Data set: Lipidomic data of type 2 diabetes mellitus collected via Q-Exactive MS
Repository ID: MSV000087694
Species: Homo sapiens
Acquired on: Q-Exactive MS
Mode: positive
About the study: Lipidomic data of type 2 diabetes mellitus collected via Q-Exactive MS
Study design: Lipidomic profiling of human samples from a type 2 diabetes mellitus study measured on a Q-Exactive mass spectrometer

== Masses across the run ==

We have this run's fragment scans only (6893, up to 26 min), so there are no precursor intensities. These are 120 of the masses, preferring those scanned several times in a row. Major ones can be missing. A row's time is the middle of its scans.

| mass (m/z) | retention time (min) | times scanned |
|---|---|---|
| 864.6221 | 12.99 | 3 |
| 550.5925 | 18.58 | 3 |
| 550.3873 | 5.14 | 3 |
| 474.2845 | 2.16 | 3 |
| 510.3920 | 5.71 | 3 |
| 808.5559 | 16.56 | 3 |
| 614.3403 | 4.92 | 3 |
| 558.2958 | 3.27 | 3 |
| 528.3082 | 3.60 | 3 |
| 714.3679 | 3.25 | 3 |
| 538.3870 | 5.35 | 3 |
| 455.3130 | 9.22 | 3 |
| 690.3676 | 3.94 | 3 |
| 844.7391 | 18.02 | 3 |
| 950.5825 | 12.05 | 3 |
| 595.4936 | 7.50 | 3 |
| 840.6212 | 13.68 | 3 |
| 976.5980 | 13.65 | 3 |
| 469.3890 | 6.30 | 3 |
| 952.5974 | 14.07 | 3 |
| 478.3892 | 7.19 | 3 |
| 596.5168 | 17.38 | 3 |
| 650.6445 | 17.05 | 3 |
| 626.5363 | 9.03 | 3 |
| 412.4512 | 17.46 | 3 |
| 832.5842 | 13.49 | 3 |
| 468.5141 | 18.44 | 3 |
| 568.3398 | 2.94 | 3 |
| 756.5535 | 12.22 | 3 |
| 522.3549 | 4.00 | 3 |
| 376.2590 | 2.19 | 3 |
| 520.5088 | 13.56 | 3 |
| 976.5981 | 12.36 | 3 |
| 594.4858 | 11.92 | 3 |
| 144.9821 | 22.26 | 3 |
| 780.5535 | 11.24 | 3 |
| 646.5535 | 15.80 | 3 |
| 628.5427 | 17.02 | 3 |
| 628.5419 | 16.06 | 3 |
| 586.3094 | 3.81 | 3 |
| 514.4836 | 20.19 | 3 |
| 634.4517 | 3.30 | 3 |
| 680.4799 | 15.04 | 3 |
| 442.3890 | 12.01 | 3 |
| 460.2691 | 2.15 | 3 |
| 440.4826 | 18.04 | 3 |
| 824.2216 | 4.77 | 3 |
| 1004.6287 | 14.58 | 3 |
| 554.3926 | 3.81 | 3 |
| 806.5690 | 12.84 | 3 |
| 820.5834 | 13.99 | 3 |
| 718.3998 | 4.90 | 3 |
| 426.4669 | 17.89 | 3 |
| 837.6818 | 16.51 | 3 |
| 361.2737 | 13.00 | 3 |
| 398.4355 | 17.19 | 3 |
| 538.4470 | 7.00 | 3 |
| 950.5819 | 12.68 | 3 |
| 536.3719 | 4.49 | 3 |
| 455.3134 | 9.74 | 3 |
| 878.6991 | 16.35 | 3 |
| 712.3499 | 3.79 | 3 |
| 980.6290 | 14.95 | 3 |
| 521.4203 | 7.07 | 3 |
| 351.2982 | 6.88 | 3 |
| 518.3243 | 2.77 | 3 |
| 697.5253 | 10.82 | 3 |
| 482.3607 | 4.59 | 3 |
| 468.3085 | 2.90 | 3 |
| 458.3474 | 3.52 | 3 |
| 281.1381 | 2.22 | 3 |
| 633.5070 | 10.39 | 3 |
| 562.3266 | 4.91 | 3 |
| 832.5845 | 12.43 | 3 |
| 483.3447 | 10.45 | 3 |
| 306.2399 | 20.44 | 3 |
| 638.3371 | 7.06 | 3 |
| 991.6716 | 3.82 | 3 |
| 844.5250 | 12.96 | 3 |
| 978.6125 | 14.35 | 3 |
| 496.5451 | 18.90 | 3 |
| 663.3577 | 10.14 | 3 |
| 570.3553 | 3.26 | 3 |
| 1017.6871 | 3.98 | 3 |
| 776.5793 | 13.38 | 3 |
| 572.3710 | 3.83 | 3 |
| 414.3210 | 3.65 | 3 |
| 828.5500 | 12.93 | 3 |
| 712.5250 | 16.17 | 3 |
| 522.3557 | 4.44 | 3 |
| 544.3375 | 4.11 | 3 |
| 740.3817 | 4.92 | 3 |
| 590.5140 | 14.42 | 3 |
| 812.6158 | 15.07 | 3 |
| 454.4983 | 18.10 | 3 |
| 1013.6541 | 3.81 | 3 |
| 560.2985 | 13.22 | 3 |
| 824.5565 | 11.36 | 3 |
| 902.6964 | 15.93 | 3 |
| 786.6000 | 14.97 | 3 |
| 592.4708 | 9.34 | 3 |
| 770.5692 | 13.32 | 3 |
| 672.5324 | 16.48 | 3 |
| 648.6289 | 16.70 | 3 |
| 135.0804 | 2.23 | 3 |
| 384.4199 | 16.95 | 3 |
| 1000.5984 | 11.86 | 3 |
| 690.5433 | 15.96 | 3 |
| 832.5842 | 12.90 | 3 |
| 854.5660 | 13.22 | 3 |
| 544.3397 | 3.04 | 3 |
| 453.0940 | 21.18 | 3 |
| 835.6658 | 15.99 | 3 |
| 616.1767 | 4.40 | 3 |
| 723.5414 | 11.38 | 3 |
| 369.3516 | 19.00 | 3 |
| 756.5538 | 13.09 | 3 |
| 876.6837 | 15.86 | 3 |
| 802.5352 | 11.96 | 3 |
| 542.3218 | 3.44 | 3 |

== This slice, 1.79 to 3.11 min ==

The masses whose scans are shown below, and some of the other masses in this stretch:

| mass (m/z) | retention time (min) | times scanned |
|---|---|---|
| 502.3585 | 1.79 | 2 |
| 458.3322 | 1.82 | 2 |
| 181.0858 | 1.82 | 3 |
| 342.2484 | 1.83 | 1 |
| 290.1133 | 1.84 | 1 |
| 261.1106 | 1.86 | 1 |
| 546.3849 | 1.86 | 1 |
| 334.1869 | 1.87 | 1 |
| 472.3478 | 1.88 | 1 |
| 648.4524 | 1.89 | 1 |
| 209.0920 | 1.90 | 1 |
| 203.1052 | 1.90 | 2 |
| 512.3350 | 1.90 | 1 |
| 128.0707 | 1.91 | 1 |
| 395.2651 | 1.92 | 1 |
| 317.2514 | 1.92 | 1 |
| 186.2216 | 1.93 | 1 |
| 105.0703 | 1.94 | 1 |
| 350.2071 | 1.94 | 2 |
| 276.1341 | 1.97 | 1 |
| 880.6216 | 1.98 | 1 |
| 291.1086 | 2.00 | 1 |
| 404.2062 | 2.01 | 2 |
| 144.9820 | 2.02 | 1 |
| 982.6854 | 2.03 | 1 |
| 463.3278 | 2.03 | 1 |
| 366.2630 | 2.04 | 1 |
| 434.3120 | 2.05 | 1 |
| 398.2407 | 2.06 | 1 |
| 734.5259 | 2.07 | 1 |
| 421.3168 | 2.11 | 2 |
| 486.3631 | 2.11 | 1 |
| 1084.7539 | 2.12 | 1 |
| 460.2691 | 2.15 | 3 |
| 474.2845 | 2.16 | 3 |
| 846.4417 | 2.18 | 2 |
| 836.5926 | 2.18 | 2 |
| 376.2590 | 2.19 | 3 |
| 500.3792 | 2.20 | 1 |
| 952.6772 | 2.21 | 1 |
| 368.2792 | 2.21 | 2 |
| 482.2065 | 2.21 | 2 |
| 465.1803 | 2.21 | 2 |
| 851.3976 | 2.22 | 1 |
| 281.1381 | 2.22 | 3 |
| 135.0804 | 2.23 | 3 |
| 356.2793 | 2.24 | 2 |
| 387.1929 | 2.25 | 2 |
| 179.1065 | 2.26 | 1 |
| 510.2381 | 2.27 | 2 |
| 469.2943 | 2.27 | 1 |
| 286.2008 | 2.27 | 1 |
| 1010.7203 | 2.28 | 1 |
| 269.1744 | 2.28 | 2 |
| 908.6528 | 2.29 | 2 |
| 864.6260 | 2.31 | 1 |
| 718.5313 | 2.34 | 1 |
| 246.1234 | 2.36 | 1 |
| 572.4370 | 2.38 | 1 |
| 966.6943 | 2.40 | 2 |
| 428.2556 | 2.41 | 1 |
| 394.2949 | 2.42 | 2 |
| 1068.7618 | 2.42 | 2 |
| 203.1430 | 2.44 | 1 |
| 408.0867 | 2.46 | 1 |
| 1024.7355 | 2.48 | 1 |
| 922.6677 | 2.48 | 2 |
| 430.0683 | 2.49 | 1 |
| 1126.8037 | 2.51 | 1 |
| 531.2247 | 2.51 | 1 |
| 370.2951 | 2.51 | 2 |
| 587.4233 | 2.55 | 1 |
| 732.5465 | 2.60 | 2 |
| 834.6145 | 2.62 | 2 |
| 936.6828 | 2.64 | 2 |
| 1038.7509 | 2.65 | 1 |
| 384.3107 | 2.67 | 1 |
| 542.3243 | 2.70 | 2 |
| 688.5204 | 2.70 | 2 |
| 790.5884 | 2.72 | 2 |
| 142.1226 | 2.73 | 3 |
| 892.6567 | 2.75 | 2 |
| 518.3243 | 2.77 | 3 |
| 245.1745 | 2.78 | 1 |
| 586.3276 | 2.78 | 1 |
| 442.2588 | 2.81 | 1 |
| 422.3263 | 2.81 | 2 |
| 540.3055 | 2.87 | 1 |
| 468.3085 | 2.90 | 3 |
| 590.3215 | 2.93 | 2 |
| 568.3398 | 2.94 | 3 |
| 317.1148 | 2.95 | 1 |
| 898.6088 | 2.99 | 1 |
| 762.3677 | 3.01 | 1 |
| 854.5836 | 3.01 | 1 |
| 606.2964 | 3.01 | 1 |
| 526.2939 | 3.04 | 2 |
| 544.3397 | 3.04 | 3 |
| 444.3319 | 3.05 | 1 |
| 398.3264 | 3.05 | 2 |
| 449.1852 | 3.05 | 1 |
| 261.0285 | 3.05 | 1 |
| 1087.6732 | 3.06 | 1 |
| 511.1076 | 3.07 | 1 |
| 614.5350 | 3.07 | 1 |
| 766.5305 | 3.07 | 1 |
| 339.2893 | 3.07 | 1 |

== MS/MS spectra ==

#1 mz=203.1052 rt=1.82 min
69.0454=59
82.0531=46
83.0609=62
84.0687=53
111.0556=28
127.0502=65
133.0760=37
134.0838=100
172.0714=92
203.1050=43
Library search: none. Formula: undetermined. Small ions: 133.0760 C8H9N2+, 83.0609 C4H7N2+, 69.0454 C3H5N2+.

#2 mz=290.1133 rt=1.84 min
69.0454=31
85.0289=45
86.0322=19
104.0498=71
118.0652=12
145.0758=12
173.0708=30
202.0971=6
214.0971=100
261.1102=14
Tentative composition C14H16N3O4+. (p = 0.57).
Peak formulas, by exact mass:
  173.0708: C10H9N2O+
  145.0758: C9H9N2+
  118.0652: C8H8N+
  104.0498: C7H6N+
  85.0289: C4H5O2+
  69.0454: C3H5N2+

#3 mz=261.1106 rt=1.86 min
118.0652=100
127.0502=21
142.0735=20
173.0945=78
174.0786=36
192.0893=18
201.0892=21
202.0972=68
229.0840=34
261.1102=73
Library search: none. Formula: undetermined. Neutral losses: CH4O to 229.0840, C2H4O2 to 201.0892. Small ions: 127.0502 C5H7N2O2+, 118.0652 C8H8N+.

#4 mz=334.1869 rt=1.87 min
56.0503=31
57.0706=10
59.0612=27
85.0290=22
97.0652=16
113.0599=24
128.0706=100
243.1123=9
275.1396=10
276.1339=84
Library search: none. Formula: undetermined. Small ions: 128.0706 C6H10NO2+, 113.0599 C6H9O2+, 97.0652 C6H9O+, 85.0290 C4H5O2+, 57.0706 C4H9+.

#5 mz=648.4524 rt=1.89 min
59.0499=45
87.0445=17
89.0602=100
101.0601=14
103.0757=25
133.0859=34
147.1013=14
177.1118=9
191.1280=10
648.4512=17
Ion C30H66NO13+, likely [M+NH4]+ of C30H62O13; structure open. (p = 0.85).
Peak formulas, by exact mass:
  648.4512: C30H66NO13+ (precursor)
  191.1280: C9H19O4+
  177.1118: C8H17O4+
  147.1013: C7H15O3+
  133.0859: C6H13O3+
  103.0757: C5H11O2+
  101.0601: C5H9O2+
  89.0602: C4H9O2+
  87.0445: C4H7O2+
  59.0499: C3H7O+

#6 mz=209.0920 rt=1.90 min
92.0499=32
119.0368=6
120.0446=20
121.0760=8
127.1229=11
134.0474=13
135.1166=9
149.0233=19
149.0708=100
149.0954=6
Ion C10H13N2O3+, likely [M+H]+ of C10H12N2O3; structure open. (p = 0.76).
Peak formulas, by exact mass:
  149.0708: C8H9N2O+ (C2H4O2 lost)
  149.0233: C8H5O3+ (C2H8N2 lost)
  134.0474: C7H6N2O+•
  121.0760: C7H9N2+ (C3H4O3 lost)
  120.0446: C7H6NO+ (C3H7NO2 lost)
  92.0499: C6H6N+

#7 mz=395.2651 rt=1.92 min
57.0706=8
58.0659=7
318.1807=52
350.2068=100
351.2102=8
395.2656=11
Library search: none. Formula: undetermined. Small ions: 58.0659 C3H8N+, 57.0706 C4H9+.

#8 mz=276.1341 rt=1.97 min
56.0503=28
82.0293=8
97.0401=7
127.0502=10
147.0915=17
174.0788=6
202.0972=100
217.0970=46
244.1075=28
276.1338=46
Tentative composition C14H18N3O3+. (p = 0.66).
Candidates for C14H17N3O3 [M+H]+, with the chance of each:
  40% methyl N-[3-(2-acetamidoethyl)-1H-indol-5-yl]carbamate, COC(=O)Nc1ccc2[nH]cc(CCNC(C)=O)c2c1
  60% none of these
Peak formulas, by exact mass:
  276.1338: C14H18N3O3+ (precursor)
  217.0970: C12H13N2O2+ (C2H5NO lost)
  202.0972: C11H12N3O+ (C3H6O2 lost)
  147.0915: C9H11N2+
  127.0502: C5H7N2O2+
  97.0401: C4H5N2O+
  82.0293: C4H4NO+
  56.0503: C3H6N+

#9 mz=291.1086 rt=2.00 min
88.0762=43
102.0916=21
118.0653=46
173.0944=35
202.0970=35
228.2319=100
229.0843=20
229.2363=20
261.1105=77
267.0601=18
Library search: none. Formula: undetermined. Small ions: 118.0653 C8H8N+, 102.0916 C5H12NO+, 88.0762 C4H10NO+.

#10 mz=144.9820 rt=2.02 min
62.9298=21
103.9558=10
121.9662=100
Reads as inorganic or metal-containing ion. (p = 0.80)

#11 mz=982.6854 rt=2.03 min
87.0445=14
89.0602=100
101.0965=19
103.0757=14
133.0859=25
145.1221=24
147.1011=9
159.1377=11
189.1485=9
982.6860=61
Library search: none. Formula: undetermined. Small ions: 103.0757 C5H11O2+, 101.0965 C6H13O+, 89.0602 C4H9O2+, 87.0445 C4H7O2+. Commonly read as 89.0602 (polyethylene glycol unit), though other structures fit.

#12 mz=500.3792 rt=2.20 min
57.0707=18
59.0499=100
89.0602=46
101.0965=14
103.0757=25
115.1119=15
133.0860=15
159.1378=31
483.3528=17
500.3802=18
[M+NH4]+ of C24H50O9; a weak lead is CCCCOCCOCCOCCOCCOCCOCCOCCOCCOCCCC or something close to it. (p = 0.51).
Candidates for C24H50O9 [M+NH4]+, with the chance of each:
  28% CCCCOCCOCCOCCOCCOCCOCCOCCOCCOCCCC
  3% CCCCOCCOCCOCC(C)OCC(C)OCC(C)OCC(C)OCCOCCO (in silico)
  69% none of these
Peak formulas, by exact mass:
  500.3802: C24H54NO9+ (precursor)
  483.3528: C24H51O9+ (NH3 lost)
  159.1378: C9H19O2+
  133.0860: C6H13O3+
  115.1119: C7H15O+
  103.0757: C5H11O2+
  101.0965: C6H13O+
  89.0602: C4H9O2+
  59.0499: C3H7O+
  57.0707: C4H9+

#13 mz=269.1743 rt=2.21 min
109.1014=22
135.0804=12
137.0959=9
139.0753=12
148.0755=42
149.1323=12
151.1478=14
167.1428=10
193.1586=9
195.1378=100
Ion C15H25O4+, likely [M+H]+ of C15H24O4; structure open. (p = 0.90).
Peak formulas, by exact mass:
  195.1378: C12H19O2+ (C3H6O2 lost)
  193.1586: C13H21O+ (C2H4O3 lost)
  167.1428: C11H19O+
  151.1478: C11H19+
  149.1323: C11H17+
  139.0753: C8H11O2+
  137.0959: C9H13O+
  135.0804: C9H11O+
  109.1014: C8H13+

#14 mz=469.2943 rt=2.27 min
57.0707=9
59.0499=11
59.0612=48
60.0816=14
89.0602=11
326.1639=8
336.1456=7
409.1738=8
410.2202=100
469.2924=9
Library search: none. Formula: undetermined. Small ions: 89.0602 C4H9O2+, 59.0499 C3H7O+.

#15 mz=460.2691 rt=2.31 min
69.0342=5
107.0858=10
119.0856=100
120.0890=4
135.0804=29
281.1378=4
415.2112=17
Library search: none. Ranked ion formulas (unconfirmed): C26H38NO6+ 0.85. Under C26H38NO6+: fragment formulas: 415.2112 C24H31O6+, 135.0804 C9H11O+, 119.0856 C9H11+, 107.0858 C8H11+, 69.0342 C4H5O+.

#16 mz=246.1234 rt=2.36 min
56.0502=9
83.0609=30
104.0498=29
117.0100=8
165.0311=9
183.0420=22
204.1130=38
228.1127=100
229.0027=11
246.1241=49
Composition C13H16N3O2+; not identified further.

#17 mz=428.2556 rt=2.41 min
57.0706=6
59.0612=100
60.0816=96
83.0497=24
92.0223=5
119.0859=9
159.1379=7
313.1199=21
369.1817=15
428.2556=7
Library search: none. Formula: undetermined. Small ions: 119.0859 C9H11+, 83.0497 C5H7O+, 60.0816 C3H10N+, 57.0706 C4H9+.

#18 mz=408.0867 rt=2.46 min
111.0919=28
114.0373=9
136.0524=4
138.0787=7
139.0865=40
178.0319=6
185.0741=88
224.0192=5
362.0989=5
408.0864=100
Tentative composition C18H22N3O2S3+. (p = 0.69).
Candidates for C18H21N3O2S3 [M+H]+, with the chance of each:
  17% CN1C2SCC1(C)C(=O)N1C2CSC1C1CSC(c2ccccc2O)=N1 (in silico)
  83% none of these
Peak formulas, by exact mass:
  408.0864: C18H22N3O2S3+ (precursor)
  362.0989: C17H20N3O2S2+ (CH2S lost)
  185.0741: C8H13N2OS+
  178.0319: C9H8NOS+
  139.0865: C7H11N2O+
  114.0373: C5H8NS+
  111.0919: C6H11N2+

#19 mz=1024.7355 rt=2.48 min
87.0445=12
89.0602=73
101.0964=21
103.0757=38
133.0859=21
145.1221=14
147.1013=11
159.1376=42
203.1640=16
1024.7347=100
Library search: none. Formula: undetermined. Small ions: 133.0859 C6H13O3+, 103.0757 C5H11O2+, 101.0964 C6H13O+, 89.0602 C4H9O2+, 87.0445 C4H7O2+. Commonly read as 133.0859 (polyethylene glycol unit), 89.0602 (polyethylene glycol unit), though other structures fit.

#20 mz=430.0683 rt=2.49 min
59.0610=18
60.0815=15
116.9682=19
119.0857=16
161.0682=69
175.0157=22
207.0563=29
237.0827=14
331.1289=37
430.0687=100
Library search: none. Formula: undetermined. Small ions: 119.0857 C9H11+, 60.0815 C3H10N+, 59.0610 C2H7N2+.

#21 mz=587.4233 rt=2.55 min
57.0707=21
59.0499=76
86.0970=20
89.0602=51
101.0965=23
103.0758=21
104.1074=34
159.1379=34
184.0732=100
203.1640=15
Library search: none. Formula: undetermined. Small ions: 104.1074 C5H14NO+, 103.0758 C5H11O2+, 101.0965 C6H13O+, 89.0602 C4H9O2+, 86.0970 C5H12N+. Commonly read as 104.1074 (choline), 89.0602 (polyethylene glycol unit), though other structures fit.

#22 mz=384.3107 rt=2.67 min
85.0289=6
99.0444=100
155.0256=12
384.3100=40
Probably CAR 15:1, C22H42NO4, as [M]+. (p = 0.80).
Peak formulas, by exact mass:
  384.3100: C22H42NO4+ (precursor)
  99.0444: C5H7O2+
  85.0289: C4H5O2+

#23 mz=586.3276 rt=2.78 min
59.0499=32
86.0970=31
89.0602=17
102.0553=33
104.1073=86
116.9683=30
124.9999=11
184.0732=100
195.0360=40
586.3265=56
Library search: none. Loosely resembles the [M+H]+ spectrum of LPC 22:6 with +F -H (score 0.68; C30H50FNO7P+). Ranked ion formulas (unconfirmed): C25H53N3O8PS+ 0.09. Small ions: 104.1073 C5H14NO+, 102.0553 C4H8NO2+, 89.0602 C4H9O2+, 86.0970 C5H12N+. Commonly read as 104.1073 (choline), 89.0602 (polyethylene glycol unit), though other structures fit.

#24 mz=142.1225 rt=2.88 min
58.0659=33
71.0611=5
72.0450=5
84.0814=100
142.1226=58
Ion C8H16NO+, likely [M+H]+ of C8H15NO; structure open. (p = 0.72).
Peak formulas, by exact mass:
  142.1226: C8H16NO+ (precursor)
  84.0814: C5H10N+ (C3H6O lost)
  72.0450: C3H6NO+ (C5H10 lost)
  58.0659: C3H8N+ (C5H8O lost)

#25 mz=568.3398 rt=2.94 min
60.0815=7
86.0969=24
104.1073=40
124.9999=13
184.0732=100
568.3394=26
Level 3: LPC 22:6 | C30H50NO7P | [M+H]+.
Peak formulas, by exact mass:
  568.3394: C30H51NO7P+ (precursor)
  184.0732: C5H15NO4P+
  124.9999: C2H6O4P+
  104.1073: C5H14NO+
  86.0969: C5H12N+
  60.0815: C3H10N+

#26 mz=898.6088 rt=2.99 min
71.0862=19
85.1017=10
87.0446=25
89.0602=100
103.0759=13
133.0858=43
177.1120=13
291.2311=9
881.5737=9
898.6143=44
[M+NH4]+ of C45H84O16; a weak lead is CCCCCCCCCc1ccc(OCCOCCOCCOCCOCCOCCOCCOCCOCCOCCOCCOCCOCCOCCOCCO)cc1 or something close to it. (p = 0.52).
Candidates for C45H84O16 [M+NH4]+, with the chance of each:
  38% CCCCCCCCCc1ccc(OCCOCCOCCOCCOCCOCCOCCOCCOCCOCCOCCOCCOCCOCCOCCO)cc1
  6% CCCCCCCCCc1ccccc1OCCOCCOCCOCCOCCOCCOCCOCCOCCOCCOCCOCCOCCOCCOCCO
  4% CCC(C)CCC(CC)c1ccc(OCCOCCOCCOCCOCCOCCOCCOCCOCCOCCOCCOCCOCCOCCOCCO)cc1
  4% CCCCCCC(C)(C)c1ccc(OCCOCCOCCOCCOCCOCCOCCOCCOCCOCCOCCOCCOCCOCCOCCO)cc1
  3% CCCCCC(C)(CC)c1ccc(OCCOCCOCCOCCOCCOCCOCCOCCOCCOCCOCCOCCOCCOCCOCCO)cc1
  45% none of these
Peak formulas, by exact mass:
  898.6143: C45H88NO16+ (precursor)
  177.1120: C8H17O4+
  133.0858: C6H13O3+
  103.0759: C5H11O2+
  89.0602: C4H9O2+
  87.0446: C4H7O2+
  85.1017: C6H13+
  71.0862: C5H11+

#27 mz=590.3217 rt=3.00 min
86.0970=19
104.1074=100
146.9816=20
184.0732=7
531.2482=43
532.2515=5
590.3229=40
Appears at about the same time as scan 25, and together they fit one molecule, C30H50NO7P, as [M+H]+ there and [M+Na]+ here. Tentatively the lipid LPC 22:6 (C30H50NO7P, [M+Na]+). (p = 0.70).
Peak formulas, by exact mass:
  590.3229: C30H50NNaO7P+ (precursor)
  531.2482: C27H41NaO7P+ (C3H9N lost)
  146.9816: C2H5NaO4P+
  104.1074: C5H14NO+
  86.0970: C5H12N+

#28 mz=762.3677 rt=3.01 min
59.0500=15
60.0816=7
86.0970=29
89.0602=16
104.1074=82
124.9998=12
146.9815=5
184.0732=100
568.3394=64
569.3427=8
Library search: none. Formula: undetermined. Small ions: 104.1074 C5H14NO+, 89.0602 C4H9O2+, 86.0970 C5H12N+. Commonly read as 104.1074 (choline), 89.0602 (polyethylene glycol unit), though other structures fit.

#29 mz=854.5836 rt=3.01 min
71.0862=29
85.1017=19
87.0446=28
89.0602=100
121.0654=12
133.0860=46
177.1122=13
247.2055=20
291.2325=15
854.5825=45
[M+NH4]+ of C43H80O15; a weak lead is CCCCCCCCCc1ccc(OCCOCCOCCOCCOCCOCCOCCOCCOCCOCCOCCOCCOCCOCCO)cc1 or something close to it. (p = 0.52).
Candidates for C43H80O15 [M+NH4]+, with the chance of each:
  33% CCCCCCCCCc1ccc(OCCOCCOCCOCCOCCOCCOCCOCCOCCOCCOCCOCCOCCOCCO)cc1
  6% CCC(C)CCC(CC)c1ccc(OCCOCCOCCOCCOCCOCCOCCOCCOCCOCCOCCOCCOCCOCCO)cc1
  4% CCCCCCC(C)(C)c1ccc(OCCOCCOCCOCCOCCOCCOCCOCCOCCOCCOCCOCCOCCOCCO)cc1
  57% none of these
Peak formulas, by exact mass:
  854.5825: C43H84NO15+ (precursor)
  291.2325: C19H31O2+
  247.2055: C17H27O+
  177.1122: C8H17O4+
  133.0860: C6H13O3+
  121.0654: C8H9O+
  89.0602: C4H9O2+
  87.0446: C4H7O2+
  85.1017: C6H13+
  71.0862: C5H11+

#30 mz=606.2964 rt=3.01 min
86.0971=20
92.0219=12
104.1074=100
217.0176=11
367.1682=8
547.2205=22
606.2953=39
Appears at about the same time as scan 25, and the two masses fit one molecule, C30H50NO7P, as [M+H]+ there and [M+K]+ here. So this ion is probably C30H50KNO7P+.
Peak formulas, by exact mass:
  606.2953: C30H50KNO7P+ (precursor)
  104.1074: C5H14NO+
  86.0971: C5H12N+

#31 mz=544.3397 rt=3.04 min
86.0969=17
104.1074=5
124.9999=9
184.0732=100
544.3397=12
Lipid: LPC 20:4 (C28H50NO7P, [M+H]+). The chain is known only by its carbons and double bonds.
Peak formulas, by exact mass:
  544.3397: C28H51NO7P+ (precursor)
  184.0732: C5H15NO4P+
  124.9999: C2H6O4P+
  104.1074: C5H14NO+
  86.0969: C5H12N+

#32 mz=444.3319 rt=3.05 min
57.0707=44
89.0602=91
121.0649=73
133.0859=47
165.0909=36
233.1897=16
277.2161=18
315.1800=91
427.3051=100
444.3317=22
Likely CC(C)(C)CC(C)(C)c1ccc(OCCOCCOCCOCCOCCO)cc1 (C24H42O6, [M+NH4]+). (p = 0.77).
Candidates for C24H42O6 [M+NH4]+, with the chance of each:
  77% CC(C)(C)CC(C)(C)c1ccc(OCCOCCOCCOCCOCCO)cc1
  23% none of these
Peak formulas, by exact mass:
  444.3317: C24H46NO6+ (precursor)
  427.3051: C24H43O6+ (NH3 lost)
  315.1800: C16H27O6+ (*c1ccc(OCCOCCOCCOCCOCCO)cc1)
  233.1897: C16H25O+ (*CCOc1ccc(C(C)(C)CC(C)(C)C)cc1)
  165.0909: C10H13O2+
  121.0649: C8H9O+
  57.0707: C4H9+ (*C(C)(C)C)

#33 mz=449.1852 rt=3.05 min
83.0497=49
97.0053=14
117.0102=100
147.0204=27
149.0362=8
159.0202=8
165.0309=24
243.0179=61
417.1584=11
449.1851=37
Tentative composition C20H35O7P2+. (p = 0.58).
Peak formulas, by exact mass:
  449.1851: C20H35O7P2+ (precursor)
  165.0309: C5H10O4P+
  159.0202: C6H8O3P+
  149.0362: C5H10O3P+
  147.0204: C5H8O3P+
  97.0053: CH6O3P+
  83.0497: C5H7O+

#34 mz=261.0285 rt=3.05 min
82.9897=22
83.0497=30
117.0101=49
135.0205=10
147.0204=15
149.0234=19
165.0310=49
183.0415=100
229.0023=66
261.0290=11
Likely calcium adduct ion: CaC8H13O7+. (p = 0.67)

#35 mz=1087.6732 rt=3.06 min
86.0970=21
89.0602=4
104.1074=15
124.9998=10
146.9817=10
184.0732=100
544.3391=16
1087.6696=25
Elutes with scan 31, and together they fit one molecule, C28H50NO7P, as [M+H]+ there and [2M+H]+ here. That would make the ion C56H101N2O14P2+.
Peak formulas, by exact mass:
  1087.6696: C56H101N2O14P2+ (precursor)
  184.0732: C5H15NO4P+
  124.9998: C2H6O4P+
  104.1074: C5H14NO+
  86.0970: C5H12N+

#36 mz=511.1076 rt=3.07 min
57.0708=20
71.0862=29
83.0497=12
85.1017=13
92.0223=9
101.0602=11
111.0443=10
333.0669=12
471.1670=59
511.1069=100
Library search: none. Formula: undetermined. Small ions: 111.0443 C6H7O2+, 101.0602 C5H9O2+, 85.1017 C6H13+, 83.0497 C5H7O+, 71.0862 C5H11+.

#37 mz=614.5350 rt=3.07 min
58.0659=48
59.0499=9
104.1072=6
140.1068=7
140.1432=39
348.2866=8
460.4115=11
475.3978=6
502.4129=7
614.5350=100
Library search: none. Formula: undetermined. Small ions: 140.1432 C9H18N+, 104.1072 C5H14NO+.

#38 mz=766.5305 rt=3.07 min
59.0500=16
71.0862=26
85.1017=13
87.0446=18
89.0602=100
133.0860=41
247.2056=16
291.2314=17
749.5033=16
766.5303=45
[M+NH4]+ of C39H72O13; a weak lead is CCCCCCCCCc1ccc(OCCOCCOCCOCCOCCOCCOCCOCCOCCOCCOCCOCCO)cc1 or something close to it. (p = 0.52).
Candidates for C39H72O13 [M+NH4]+, with the chance of each:
  33% CCCCCCCCCc1ccc(OCCOCCOCCOCCOCCOCCOCCOCCOCCOCCOCCOCCO)cc1
  4% CCCCCCC(C)(C)c1ccc(OCCOCCOCCOCCOCCOCCOCCOCCOCCOCCOCCOCCO)cc1
  63% none of these
Peak formulas, by exact mass:
  766.5303: C39H76NO13+ (precursor)
  247.2056: C17H27O+
  133.0860: C6H13O3+
  89.0602: C4H9O2+
  87.0446: C4H7O2+
  85.1017: C6H13+
  71.0862: C5H11+
  59.0500: C3H7O+

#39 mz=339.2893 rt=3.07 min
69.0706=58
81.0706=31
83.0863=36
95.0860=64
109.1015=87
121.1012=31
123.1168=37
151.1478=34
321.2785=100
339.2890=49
Ion C21H39O3+, likely [M+H]+ of C21H38O3; structure open. (p = 0.75).
Peak formulas, by exact mass:
  339.2890: C21H39O3+ (precursor)
  151.1478: C11H19+
  123.1168: C9H15+
  121.1012: C9H13+
  109.1015: C8H13+
  95.0860: C7H11+
  83.0863: C6H11+
  81.0706: C6H9+
  69.0706: C5H9+

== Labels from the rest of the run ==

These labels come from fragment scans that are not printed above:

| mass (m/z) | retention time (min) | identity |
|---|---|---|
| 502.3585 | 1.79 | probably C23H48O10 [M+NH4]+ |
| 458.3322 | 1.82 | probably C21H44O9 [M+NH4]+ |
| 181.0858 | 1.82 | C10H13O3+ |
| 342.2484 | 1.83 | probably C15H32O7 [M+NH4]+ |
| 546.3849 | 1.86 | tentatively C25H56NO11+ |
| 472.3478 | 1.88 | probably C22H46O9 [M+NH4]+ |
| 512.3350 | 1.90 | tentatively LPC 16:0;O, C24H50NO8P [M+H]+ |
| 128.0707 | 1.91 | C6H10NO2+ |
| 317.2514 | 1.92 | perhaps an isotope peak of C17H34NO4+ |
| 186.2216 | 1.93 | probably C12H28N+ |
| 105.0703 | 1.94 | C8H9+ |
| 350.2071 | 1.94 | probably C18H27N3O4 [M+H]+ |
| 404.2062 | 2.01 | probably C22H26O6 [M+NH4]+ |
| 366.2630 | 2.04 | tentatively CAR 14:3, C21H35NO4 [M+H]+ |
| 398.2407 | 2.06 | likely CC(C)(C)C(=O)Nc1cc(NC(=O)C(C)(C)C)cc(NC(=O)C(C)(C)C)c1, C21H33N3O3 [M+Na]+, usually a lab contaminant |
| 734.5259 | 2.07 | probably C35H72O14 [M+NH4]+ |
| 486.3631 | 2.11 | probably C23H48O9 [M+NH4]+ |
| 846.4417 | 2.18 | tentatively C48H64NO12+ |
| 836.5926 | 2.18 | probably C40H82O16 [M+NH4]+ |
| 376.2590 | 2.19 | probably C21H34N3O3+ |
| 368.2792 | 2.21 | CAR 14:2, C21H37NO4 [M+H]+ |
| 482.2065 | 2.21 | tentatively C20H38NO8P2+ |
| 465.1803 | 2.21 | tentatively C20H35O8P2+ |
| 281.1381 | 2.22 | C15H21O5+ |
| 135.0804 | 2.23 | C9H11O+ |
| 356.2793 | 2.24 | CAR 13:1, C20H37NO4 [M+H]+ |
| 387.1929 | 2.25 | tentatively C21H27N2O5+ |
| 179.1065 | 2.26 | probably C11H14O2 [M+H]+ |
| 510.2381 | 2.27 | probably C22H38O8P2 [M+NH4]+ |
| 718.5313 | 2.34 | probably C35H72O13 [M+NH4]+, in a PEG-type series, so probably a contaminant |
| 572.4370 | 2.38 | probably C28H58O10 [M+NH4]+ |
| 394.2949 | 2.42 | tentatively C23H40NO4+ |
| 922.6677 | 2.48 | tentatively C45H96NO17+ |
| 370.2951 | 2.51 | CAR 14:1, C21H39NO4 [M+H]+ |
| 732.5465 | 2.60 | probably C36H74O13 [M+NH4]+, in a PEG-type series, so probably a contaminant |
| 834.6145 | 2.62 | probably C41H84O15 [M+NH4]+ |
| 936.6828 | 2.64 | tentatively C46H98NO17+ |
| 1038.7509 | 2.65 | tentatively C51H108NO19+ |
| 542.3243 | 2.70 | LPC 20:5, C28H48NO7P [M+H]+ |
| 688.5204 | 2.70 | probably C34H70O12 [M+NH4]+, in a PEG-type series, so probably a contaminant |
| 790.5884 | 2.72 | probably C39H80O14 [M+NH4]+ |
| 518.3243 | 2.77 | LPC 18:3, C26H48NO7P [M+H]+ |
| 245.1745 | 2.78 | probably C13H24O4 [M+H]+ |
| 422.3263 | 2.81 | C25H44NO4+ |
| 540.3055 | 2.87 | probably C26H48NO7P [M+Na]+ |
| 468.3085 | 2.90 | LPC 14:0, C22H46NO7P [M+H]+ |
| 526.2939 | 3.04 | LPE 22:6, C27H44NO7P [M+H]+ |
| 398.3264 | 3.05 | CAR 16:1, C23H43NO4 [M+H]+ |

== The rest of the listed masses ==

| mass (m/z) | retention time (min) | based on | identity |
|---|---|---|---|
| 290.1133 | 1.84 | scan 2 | tentatively C14H16N3O4+ |
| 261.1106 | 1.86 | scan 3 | unknown |
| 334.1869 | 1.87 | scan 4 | unknown |
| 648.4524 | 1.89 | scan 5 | probably C30H62O13 [M+NH4]+ |
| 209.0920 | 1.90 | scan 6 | probably C10H12N2O3 [M+H]+ |
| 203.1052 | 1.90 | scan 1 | unknown |
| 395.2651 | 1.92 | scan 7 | unknown |
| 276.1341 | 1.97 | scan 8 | tentatively C14H18N3O3+ |
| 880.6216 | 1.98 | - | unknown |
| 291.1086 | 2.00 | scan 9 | unknown |
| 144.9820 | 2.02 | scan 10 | probably an inorganic or metal-containing ion |
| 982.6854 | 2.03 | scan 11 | unknown |
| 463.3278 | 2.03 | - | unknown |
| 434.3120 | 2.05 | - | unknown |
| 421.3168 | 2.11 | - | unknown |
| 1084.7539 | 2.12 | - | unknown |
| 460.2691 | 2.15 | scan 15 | unknown |
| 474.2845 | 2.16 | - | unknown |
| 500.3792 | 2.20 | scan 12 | tentatively CCCCOCCOCCOCCOCCOCCOCCOCCOCCOCCCC or an isomer, C24H50O9 [M+NH4]+, usually a lab contaminant |
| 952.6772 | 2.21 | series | likely an ethoxylated polymer, in a series with steps of C2H4O |
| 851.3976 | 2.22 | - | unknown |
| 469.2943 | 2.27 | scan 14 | unknown |
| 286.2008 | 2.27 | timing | probably [M+NH4]+ of the molecule that gives 269.1744 (C15H24O4) |
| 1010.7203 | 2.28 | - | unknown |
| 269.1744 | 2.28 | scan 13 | probably C15H24O4 [M+H]+ |
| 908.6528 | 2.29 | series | likely an ethoxylated polymer, in a series with steps of C2H4O |
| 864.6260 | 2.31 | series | likely an ethoxylated polymer, in a series with steps of C2H4O |
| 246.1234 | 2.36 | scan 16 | probably C13H16N3O2+ |
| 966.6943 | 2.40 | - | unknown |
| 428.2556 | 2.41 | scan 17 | unknown |
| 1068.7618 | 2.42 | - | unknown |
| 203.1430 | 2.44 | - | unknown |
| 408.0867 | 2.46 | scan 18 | tentatively C18H22N3O2S3+ |
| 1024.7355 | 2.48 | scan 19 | unknown |
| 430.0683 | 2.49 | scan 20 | unknown |
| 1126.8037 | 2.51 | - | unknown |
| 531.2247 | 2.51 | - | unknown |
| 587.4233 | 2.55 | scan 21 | unknown |
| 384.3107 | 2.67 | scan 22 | likely CAR 15:1, C22H42NO4 [M]+ |
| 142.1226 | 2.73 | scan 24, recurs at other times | probably C8H15NO [M+H]+ (perhaps background, or a peak's tail) |
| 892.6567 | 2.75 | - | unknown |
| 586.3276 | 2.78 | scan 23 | unknown |
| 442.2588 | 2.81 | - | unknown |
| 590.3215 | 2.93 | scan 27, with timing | probably [M+Na]+ of the molecule that gives 568.3398 (LPC 22:6) |
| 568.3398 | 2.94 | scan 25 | LPC 22:6, C30H50NO7P [M+H]+ |
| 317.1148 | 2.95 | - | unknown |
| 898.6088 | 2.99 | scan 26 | tentatively CCCCCCCCCc1ccc(OCCOCCOCCOCCOCCOCCOCCOCCOCCOCCOCCOCCOCCOCCOCCO)cc1 or an isomer, C45H84O16 [M+NH4]+, usually a lab contaminant |
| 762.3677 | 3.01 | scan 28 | unknown |
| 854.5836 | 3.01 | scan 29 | tentatively CCCCCCCCCc1ccc(OCCOCCOCCOCCOCCOCCOCCOCCOCCOCCOCCOCCOCCOCCO)cc1 or an isomer, C43H80O15 [M+NH4]+, usually a lab contaminant |
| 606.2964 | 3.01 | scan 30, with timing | probably [M+K]+ of the molecule that gives 568.3398 (LPC 22:6) |
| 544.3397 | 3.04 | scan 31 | LPC 20:4, C28H50NO7P [M+H]+ |
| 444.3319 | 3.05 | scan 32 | likely CC(C)(C)CC(C)(C)c1ccc(OCCOCCOCCOCCOCCO)cc1, C24H42O6 [M+NH4]+, usually a lab contaminant |
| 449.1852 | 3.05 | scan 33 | tentatively C20H35O7P2+ |
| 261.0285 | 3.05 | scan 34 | probably a calcium adduct ion |
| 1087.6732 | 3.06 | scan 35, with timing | probably [2M+H]+ of the molecule that gives 544.3397 (LPC 20:4) |
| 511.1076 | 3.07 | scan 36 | unknown |
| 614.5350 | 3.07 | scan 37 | unknown |
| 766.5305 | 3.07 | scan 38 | tentatively CCCCCCCCCc1ccc(OCCOCCOCCOCCOCCOCCOCCOCCOCCOCCOCCOCCO)cc1 or an isomer, C39H72O13 [M+NH4]+, usually a lab contaminant |
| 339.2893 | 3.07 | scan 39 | probably C21H38O3 [M+H]+ |

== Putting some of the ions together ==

- At 2.28 min, 2 masses probably come from one molecule, C15H24O4: 269.1744 [M+H]+ and 286.2008 [M+NH4]+.
- At 2.94 min, 3 masses probably come from one molecule, LPC 22:6 (C30H50NO7P): 568.3398 [M+H]+, 590.3215 [M+Na]+ and 606.2964 [M+K]+.
- At 3.04 min, 2 masses probably come from one molecule, LPC 20:4 (C28H50NO7P): 544.3397 [M+H]+ and 1087.6732 [2M+H]+.